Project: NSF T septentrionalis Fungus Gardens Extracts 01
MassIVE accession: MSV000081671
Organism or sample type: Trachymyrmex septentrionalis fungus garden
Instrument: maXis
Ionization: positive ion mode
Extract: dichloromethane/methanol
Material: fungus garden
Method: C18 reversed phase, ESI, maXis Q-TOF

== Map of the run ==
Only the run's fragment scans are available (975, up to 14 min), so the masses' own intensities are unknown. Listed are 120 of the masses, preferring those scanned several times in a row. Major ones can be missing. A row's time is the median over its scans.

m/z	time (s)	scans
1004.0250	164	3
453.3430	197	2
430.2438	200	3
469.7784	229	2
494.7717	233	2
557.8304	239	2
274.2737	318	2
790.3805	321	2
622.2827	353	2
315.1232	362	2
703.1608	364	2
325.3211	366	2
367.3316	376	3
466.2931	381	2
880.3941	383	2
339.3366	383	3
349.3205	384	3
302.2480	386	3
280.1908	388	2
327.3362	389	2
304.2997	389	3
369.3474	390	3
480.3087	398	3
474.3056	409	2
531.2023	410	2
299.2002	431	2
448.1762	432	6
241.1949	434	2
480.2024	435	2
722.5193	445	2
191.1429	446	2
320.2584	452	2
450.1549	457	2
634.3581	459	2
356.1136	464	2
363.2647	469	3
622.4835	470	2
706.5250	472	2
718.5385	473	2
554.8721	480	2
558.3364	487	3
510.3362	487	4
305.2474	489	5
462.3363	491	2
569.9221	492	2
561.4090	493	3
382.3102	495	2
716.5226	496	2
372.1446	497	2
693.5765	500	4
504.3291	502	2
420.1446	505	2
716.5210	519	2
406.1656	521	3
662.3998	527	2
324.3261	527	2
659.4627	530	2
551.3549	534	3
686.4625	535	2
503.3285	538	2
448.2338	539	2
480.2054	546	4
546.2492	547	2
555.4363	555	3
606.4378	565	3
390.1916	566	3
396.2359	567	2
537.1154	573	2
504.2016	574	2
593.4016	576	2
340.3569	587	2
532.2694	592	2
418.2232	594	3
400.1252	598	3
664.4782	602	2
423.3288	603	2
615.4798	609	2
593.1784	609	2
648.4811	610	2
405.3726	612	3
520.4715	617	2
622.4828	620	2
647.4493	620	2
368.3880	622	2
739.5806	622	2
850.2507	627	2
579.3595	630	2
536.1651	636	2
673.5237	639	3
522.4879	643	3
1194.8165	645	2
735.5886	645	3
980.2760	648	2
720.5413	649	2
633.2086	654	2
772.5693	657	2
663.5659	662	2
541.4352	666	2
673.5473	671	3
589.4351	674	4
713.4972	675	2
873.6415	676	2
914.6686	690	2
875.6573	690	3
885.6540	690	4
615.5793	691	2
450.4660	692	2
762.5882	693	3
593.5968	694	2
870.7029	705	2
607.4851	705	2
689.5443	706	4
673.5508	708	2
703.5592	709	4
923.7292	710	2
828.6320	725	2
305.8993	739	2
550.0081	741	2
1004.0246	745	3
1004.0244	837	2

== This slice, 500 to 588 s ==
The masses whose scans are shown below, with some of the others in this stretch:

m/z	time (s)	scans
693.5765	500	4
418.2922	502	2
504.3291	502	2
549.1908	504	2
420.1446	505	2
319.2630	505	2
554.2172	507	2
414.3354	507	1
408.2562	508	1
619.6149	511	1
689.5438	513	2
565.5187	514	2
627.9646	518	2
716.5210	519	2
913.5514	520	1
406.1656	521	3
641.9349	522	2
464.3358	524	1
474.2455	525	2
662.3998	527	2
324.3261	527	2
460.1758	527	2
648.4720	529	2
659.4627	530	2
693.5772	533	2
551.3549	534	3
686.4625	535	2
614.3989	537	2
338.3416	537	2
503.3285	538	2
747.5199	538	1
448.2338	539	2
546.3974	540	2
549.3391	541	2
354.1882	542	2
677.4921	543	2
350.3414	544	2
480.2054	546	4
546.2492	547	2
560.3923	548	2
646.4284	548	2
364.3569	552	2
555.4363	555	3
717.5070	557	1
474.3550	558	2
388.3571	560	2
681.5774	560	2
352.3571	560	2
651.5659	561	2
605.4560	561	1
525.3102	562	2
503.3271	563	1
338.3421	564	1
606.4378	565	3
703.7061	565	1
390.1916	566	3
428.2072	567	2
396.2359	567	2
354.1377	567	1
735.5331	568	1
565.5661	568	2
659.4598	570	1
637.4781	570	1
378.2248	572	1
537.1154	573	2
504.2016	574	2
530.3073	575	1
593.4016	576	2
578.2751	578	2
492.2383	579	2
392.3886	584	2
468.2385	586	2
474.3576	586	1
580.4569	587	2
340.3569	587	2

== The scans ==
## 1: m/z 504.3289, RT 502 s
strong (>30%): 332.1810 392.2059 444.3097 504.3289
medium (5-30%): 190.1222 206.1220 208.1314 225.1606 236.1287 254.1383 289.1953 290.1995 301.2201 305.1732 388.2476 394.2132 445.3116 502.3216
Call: Tentative composition C27H47NNaO6+. (p = 0.61).
Assigned peaks: 190.1222 C12H16NO+; 208.1314 C10H19NNaO2+; 236.1287 C13H18NO3+; 254.1383 C13H20NO4+; 392.2059 C19H31NNaO6+

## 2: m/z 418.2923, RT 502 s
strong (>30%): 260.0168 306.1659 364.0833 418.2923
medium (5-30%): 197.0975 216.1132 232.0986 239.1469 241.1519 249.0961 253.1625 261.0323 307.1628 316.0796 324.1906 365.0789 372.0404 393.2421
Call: Tentative composition C25H40NO4+. A better scan would help confirm this. Much of the strong signal is not assigned to this ion.

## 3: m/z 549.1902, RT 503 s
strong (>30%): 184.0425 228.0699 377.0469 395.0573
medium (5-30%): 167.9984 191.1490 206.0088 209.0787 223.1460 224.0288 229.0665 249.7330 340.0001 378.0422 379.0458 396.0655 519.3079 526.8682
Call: Tentative composition C27H37N2O4S3+.

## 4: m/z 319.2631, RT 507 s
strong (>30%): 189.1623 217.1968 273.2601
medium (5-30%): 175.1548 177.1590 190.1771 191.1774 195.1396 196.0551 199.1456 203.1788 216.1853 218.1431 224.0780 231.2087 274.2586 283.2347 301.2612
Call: Composition C21H35O2+; not identified further.

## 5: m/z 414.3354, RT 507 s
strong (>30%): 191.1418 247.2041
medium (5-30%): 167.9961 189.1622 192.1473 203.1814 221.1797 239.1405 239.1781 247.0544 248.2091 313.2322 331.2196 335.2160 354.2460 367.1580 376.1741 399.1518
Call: Tentative composition C27H44NO2+.

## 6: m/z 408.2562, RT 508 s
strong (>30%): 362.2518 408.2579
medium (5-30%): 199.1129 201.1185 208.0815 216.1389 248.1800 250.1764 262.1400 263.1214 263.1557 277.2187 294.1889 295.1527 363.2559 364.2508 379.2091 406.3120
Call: Tentative composition C23H38NO3S+. (p = 0.58).
Assigned peaks: 216.1389 C14H18NO+; 277.2187 C15H33O2S+; 294.1889 C17H28NOS+; 295.1527 C20H23S+; 362.2518 C22H36NOS+ (CH2O2 lost); 408.2579 precursor

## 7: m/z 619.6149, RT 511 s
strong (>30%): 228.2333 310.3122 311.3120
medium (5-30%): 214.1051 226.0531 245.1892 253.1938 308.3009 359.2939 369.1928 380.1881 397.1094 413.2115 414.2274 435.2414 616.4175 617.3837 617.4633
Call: Tentative composition C40H79N2O2+. A better scan would help confirm this.

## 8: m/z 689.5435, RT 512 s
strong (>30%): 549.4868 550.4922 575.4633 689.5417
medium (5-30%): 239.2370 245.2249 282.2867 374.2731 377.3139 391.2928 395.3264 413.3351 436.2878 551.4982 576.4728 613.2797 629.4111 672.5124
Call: Tentative composition C39H74N2NaO6+. Another ion of the same compound would help confirm this. (p = 0.69).
Assigned peaks: 239.2370 C16H31O+; 377.3139 C21H42N2NaO2+; 391.2928 C21H40N2NaO3+; 575.4633 C34H64NaO5+; 689.5417 precursor

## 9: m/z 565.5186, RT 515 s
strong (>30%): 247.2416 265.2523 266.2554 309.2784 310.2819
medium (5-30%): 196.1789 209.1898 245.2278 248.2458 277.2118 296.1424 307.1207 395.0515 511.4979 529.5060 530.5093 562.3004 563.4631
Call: Composition C36H69O4+; not identified further.

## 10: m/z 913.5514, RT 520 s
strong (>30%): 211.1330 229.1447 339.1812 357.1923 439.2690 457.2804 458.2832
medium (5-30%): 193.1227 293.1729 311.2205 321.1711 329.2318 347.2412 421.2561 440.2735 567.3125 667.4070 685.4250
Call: Tentative composition C48H81O16+. (p = 0.75).
Assigned peaks: 193.1227 C12H17O2+; 211.1330 C12H19O3+; 311.2205 C18H31O4+; 329.2318 C18H33O5+; 339.1812 C18H27O6+; 347.2412 C18H35O6+; 421.2561 C24H37O6+; 439.2690 C24H39O7+; 457.2804 C24H41O8+; 458.2832 C31H38O3+•; 667.4070 C36H59O11+

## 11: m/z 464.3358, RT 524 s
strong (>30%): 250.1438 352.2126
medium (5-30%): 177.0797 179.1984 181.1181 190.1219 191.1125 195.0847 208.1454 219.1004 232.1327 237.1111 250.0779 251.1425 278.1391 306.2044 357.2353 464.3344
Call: Tentative composition C27H46NO5+. A better scan would help confirm this. (p = 0.80).
Assigned peaks: 190.1219 C12H16NO+; 208.1454 C13H20O2+•; 219.1004 C13H15O3+; 232.1327 C14H18NO2+; 237.1111 C13H17O4+; 250.1438 C14H20NO3+; 251.1425 C18H19O+; 278.1391 C15H20NO4+; 352.2126 C19H30NO5+; 464.3344 precursor

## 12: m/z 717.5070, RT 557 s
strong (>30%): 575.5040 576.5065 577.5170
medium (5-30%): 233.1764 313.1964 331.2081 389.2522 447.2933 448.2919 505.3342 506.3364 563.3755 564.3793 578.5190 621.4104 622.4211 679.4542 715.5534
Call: C39H74O9P+; most likely C39H73O9P as [M+H]+. No structure assigned. (p = 0.84). Likely class: Glycerophospholipids.
Chance of each structure for C39H73O9P [M+H]+: CCCCCCC=CCCCCCCCCCC(=O)OC(COC(=O)CCCCCCCC=CCCCCCC)COP(=O)(O)OCCO 0.37; Phosphatidyl ethanol, CCCCCCC=CCCCCCCCC(=O)OC(COC(=O)CCCCCCCC=CCCCCCCCC)COP(=O)(O)OCCO 0.35; none of these 0.28
Assigned peaks: 575.5040 C37H67O4+; 577.5170 C37H69O4+; 621.4104 C32H62O9P+ (C7H12 lost)

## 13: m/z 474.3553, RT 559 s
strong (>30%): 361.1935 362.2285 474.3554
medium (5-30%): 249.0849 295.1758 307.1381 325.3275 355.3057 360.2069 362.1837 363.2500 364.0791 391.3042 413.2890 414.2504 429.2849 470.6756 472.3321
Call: Tentative composition C29H48NO4+. A better scan would help confirm this. Much of the strong signal is not assigned to this ion.

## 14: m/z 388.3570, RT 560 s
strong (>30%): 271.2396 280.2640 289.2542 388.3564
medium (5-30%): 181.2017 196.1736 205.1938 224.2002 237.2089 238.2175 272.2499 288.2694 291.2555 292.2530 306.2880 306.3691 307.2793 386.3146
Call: Tentative composition C26H46NO+.

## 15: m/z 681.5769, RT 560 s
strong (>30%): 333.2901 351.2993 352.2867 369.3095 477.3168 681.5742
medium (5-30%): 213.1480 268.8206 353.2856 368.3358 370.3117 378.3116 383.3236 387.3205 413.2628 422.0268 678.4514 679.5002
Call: Tentative composition C40H77N2O6+. (p = 0.84).
Assigned peaks: 213.1480 C12H21O3+; 333.2901 C21H37N2O+; 351.2993 C21H39N2O2+; 352.2867 C24H36N2+•; 369.3095 C21H41N2O3+; 378.3116 C24H42O3+•; 387.3205 C21H43N2O4+; 413.2628 C21H37N2O6+; 681.5742 precursor

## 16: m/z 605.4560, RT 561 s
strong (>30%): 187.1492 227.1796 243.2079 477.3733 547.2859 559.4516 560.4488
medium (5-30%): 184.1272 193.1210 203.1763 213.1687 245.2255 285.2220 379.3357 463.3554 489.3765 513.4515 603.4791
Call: Composition C40H61O4+; not identified further.

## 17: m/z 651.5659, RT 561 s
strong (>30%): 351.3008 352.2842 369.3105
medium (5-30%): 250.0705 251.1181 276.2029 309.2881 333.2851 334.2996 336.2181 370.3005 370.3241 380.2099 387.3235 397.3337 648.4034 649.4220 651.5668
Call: C39H75N2O5+; most likely C39H74N2O5 as [M+H]+. No structure assigned. A better scan would help confirm this. (p = 0.89).
Chance of each structure for C39H74N2O5 [M+H]+: CCCCCCCCC=CCCCCCCCC(=O)OC(CCCCCCCCCCCCC)CC(=O)NC(CCCN)C(=O)O (in silico) 0.07; CCCCCCCCC=CCCCCCCCC(=O)OC(CCCCCCCC)CCCCCCC(=O)NC(CCCN)C(=O)O 0.06; none of these 0.87
Assigned peaks: 336.2181 C19H30NO4+; 351.3008 C21H39N2O2+; 352.2842 C21H38NO3+; 369.3105 C21H41N2O3+; 651.5668 precursor

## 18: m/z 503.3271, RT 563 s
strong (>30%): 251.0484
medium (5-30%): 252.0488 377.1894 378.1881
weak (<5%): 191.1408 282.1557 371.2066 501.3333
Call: Tentative composition C30H48O4P+. A better scan would help confirm this.

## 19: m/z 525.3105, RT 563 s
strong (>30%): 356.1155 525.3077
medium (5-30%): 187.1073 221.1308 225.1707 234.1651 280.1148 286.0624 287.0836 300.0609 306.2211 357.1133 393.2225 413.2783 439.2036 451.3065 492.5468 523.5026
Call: Tentative composition C30H47NaO4P+. Another ion of the same compound would help confirm this.

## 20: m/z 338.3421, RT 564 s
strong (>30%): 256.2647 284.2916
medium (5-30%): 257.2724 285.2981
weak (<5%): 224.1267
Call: Composition C22H44NO+; not identified further. A better scan would help confirm this. Much of the strong signal is not assigned to this ion.

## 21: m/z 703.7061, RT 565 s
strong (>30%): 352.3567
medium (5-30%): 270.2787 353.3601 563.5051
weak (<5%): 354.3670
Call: Possibly a dimer of the ion at 352.3567. Ranked ion formulas (unconfirmed): C46H91N2O2+ 0.25. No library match.

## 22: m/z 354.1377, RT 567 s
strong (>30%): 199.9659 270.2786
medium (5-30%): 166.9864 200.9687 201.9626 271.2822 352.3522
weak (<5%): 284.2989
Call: Tentative composition C18H28NS3+. Much of the strong signal is not assigned to this ion.

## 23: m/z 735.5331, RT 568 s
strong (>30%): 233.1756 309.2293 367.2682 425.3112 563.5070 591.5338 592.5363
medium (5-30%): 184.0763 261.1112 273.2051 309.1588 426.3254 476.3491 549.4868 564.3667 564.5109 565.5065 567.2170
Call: Tentative composition C41H77NaO7P+. Another ion of the same compound would help confirm this. (p = 0.56).
Assigned peaks: 233.1756 C12H25O4+; 261.1112 C15H17O4+; 273.2051 C15H29O4+; 309.1588 C15H27NaO3P+

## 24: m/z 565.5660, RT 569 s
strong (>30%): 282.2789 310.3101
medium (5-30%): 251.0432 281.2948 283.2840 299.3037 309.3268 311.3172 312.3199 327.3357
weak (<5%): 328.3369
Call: [M+H]+ of C36H72N2O2; probably N-[2-(hexadecanoylamino)ethyl]octadecanamide, CCCCCCCCCCCCCCCCCC(=O)NCCNC(=O)CCCCCCCCCCCCCCC or a near isomer. (p = 0.72).
Assigned peaks: 281.2948 C18H37N2+; 282.2789 C18H36NO+; 309.3268 C20H41N2+; 310.3101 C20H40NO+; 327.3357 C20H43N2O+

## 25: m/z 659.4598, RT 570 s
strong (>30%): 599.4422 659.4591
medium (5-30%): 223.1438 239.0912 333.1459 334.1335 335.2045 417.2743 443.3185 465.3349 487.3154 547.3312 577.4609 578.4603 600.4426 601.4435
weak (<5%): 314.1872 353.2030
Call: C36H64N2NaO7+; most likely C36H64N2O7 as [M+Na]+. No structure assigned. A better scan would help confirm this. (p = 0.84).
Assigned peaks: 223.1438 C12H19N2O2+; 239.0912 C12H15O5+; 335.2045 C16H31O7+; 353.2030 C16H30N2NaO5+; 417.2743 C24H37N2O4+; 465.3349 C29H46NaO3+; 487.3154 C26H44N2NaO5+; 599.4422 C36H59N2O5+; 601.4435 C35H62NaO6+ (CH2N2O lost); 659.4591 precursor

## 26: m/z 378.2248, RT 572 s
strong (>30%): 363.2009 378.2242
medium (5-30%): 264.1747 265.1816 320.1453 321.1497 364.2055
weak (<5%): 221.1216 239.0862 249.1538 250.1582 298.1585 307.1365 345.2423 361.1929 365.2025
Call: C25H32NS+; most likely C25H31NS as [M+H]+. No structure assigned. (p = 0.84).
Assigned peaks: 250.1582 C18H20N+; 264.1747 C19H22N+; 265.1816 C19H23N+•; 320.1453 C21H22NS+ (C4H10 lost); 363.2009 C24H29NS+•; 378.2242 precursor

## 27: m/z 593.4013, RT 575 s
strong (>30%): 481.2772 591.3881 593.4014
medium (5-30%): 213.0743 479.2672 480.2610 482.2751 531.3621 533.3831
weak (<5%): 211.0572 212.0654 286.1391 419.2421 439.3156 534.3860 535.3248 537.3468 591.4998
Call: C32H58NaO8+; most likely C32H58O8 as [M+Na]+. No structure assigned.

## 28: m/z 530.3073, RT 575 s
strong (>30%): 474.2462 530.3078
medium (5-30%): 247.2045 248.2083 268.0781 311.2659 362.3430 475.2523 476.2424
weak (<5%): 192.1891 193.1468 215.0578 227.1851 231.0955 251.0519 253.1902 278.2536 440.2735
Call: Neutral losses: C4H8 to 474.2462. Ranked ion formulas (unconfirmed): C25H44N3O9+ 0.15. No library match.

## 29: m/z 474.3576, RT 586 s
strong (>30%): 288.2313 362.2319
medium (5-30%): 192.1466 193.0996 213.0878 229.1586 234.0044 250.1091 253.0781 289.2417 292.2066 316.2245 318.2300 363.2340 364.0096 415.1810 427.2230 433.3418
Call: Composition C29H48NO4+; not identified further. (p = 0.92).
Assigned peaks: 229.1586 C16H21O+; 288.2313 C19H30NO+; 362.2319 C21H32NO4+

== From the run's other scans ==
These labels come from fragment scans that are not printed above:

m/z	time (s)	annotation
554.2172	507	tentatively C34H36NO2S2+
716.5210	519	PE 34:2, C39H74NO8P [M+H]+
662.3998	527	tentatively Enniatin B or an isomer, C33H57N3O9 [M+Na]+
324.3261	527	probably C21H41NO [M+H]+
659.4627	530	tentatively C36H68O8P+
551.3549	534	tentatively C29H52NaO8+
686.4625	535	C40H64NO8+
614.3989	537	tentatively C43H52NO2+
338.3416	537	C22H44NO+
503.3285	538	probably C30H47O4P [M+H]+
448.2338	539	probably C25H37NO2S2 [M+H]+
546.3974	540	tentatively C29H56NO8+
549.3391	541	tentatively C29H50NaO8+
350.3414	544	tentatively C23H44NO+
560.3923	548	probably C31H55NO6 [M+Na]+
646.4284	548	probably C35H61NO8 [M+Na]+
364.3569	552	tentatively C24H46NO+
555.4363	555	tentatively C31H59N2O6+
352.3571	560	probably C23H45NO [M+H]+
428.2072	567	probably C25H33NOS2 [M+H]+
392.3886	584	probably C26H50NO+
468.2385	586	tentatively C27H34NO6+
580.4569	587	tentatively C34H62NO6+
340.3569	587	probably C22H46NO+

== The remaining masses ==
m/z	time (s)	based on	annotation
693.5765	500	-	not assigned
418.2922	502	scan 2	tentatively C25H40NO4+ (the spectrum may be mixed)
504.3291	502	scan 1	tentatively C27H47NNaO6+
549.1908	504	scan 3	tentatively C27H37N2O4S3+
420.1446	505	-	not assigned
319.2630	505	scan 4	probably C21H35O2+
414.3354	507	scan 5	tentatively C27H44NO2+
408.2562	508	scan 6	tentatively C23H38NO3S+
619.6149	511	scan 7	tentatively C40H79N2O2+
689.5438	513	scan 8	tentatively C39H74N2NaO6+
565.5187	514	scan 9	probably C36H69O4+
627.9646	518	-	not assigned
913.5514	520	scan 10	tentatively C48H81O16+
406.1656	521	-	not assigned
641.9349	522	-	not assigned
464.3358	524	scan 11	tentatively C27H46NO5+
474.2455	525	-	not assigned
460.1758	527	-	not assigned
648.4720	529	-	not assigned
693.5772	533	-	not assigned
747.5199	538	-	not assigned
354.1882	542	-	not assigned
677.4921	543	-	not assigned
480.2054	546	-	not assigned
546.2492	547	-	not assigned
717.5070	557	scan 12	probably C39H73O9P [M+H]+
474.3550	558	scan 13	tentatively C29H48NO4+ (the spectrum may be mixed)
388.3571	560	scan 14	tentatively C26H46NO+
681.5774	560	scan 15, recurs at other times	tentatively C40H77N2O6+ (perhaps background, or a peak's tail)
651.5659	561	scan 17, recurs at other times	probably C39H74N2O5 [M+H]+ (perhaps background, or a peak's tail)
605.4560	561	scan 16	probably C40H61O4+
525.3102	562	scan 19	tentatively C30H47NaO4P+
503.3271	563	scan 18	tentatively C30H48O4P+
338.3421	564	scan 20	probably C22H44NO+ (the spectrum may be mixed)
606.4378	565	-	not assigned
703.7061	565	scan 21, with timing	probably [2M+H]+ of the molecule that gives 352.3571 (C23H45NO)
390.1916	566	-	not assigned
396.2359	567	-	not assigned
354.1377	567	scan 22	tentatively C18H28NS3+ (the spectrum may be mixed)
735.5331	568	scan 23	tentatively C41H77NaO7P+
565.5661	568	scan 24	likely N-[2-(hexadecanoylamino)ethyl]octadecanamide or an isomer, C36H72N2O2 [M+H]+, usually a lab contaminant
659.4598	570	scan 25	probably C36H64N2O7 [M+Na]+
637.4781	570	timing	probably [M+H]+ of the molecule that gives 659.4598 (C36H64N2O7)
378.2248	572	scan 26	probably C25H31NS [M+H]+
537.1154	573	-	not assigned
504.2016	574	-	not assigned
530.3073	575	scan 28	not assigned
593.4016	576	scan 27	probably C32H58O8 [M+Na]+
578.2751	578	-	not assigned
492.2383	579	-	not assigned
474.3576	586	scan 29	C29H48NO4+

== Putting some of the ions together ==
- At 560 s, 2 masses probably come from one molecule, C23H45NO: 352.3571 [M+H]+ and 703.7061 [2M+H]+.
- At 570 s, 2 masses probably come from one molecule, C36H64N2O7: 659.4598 [M+Na]+ and 637.4781 [M+H]+.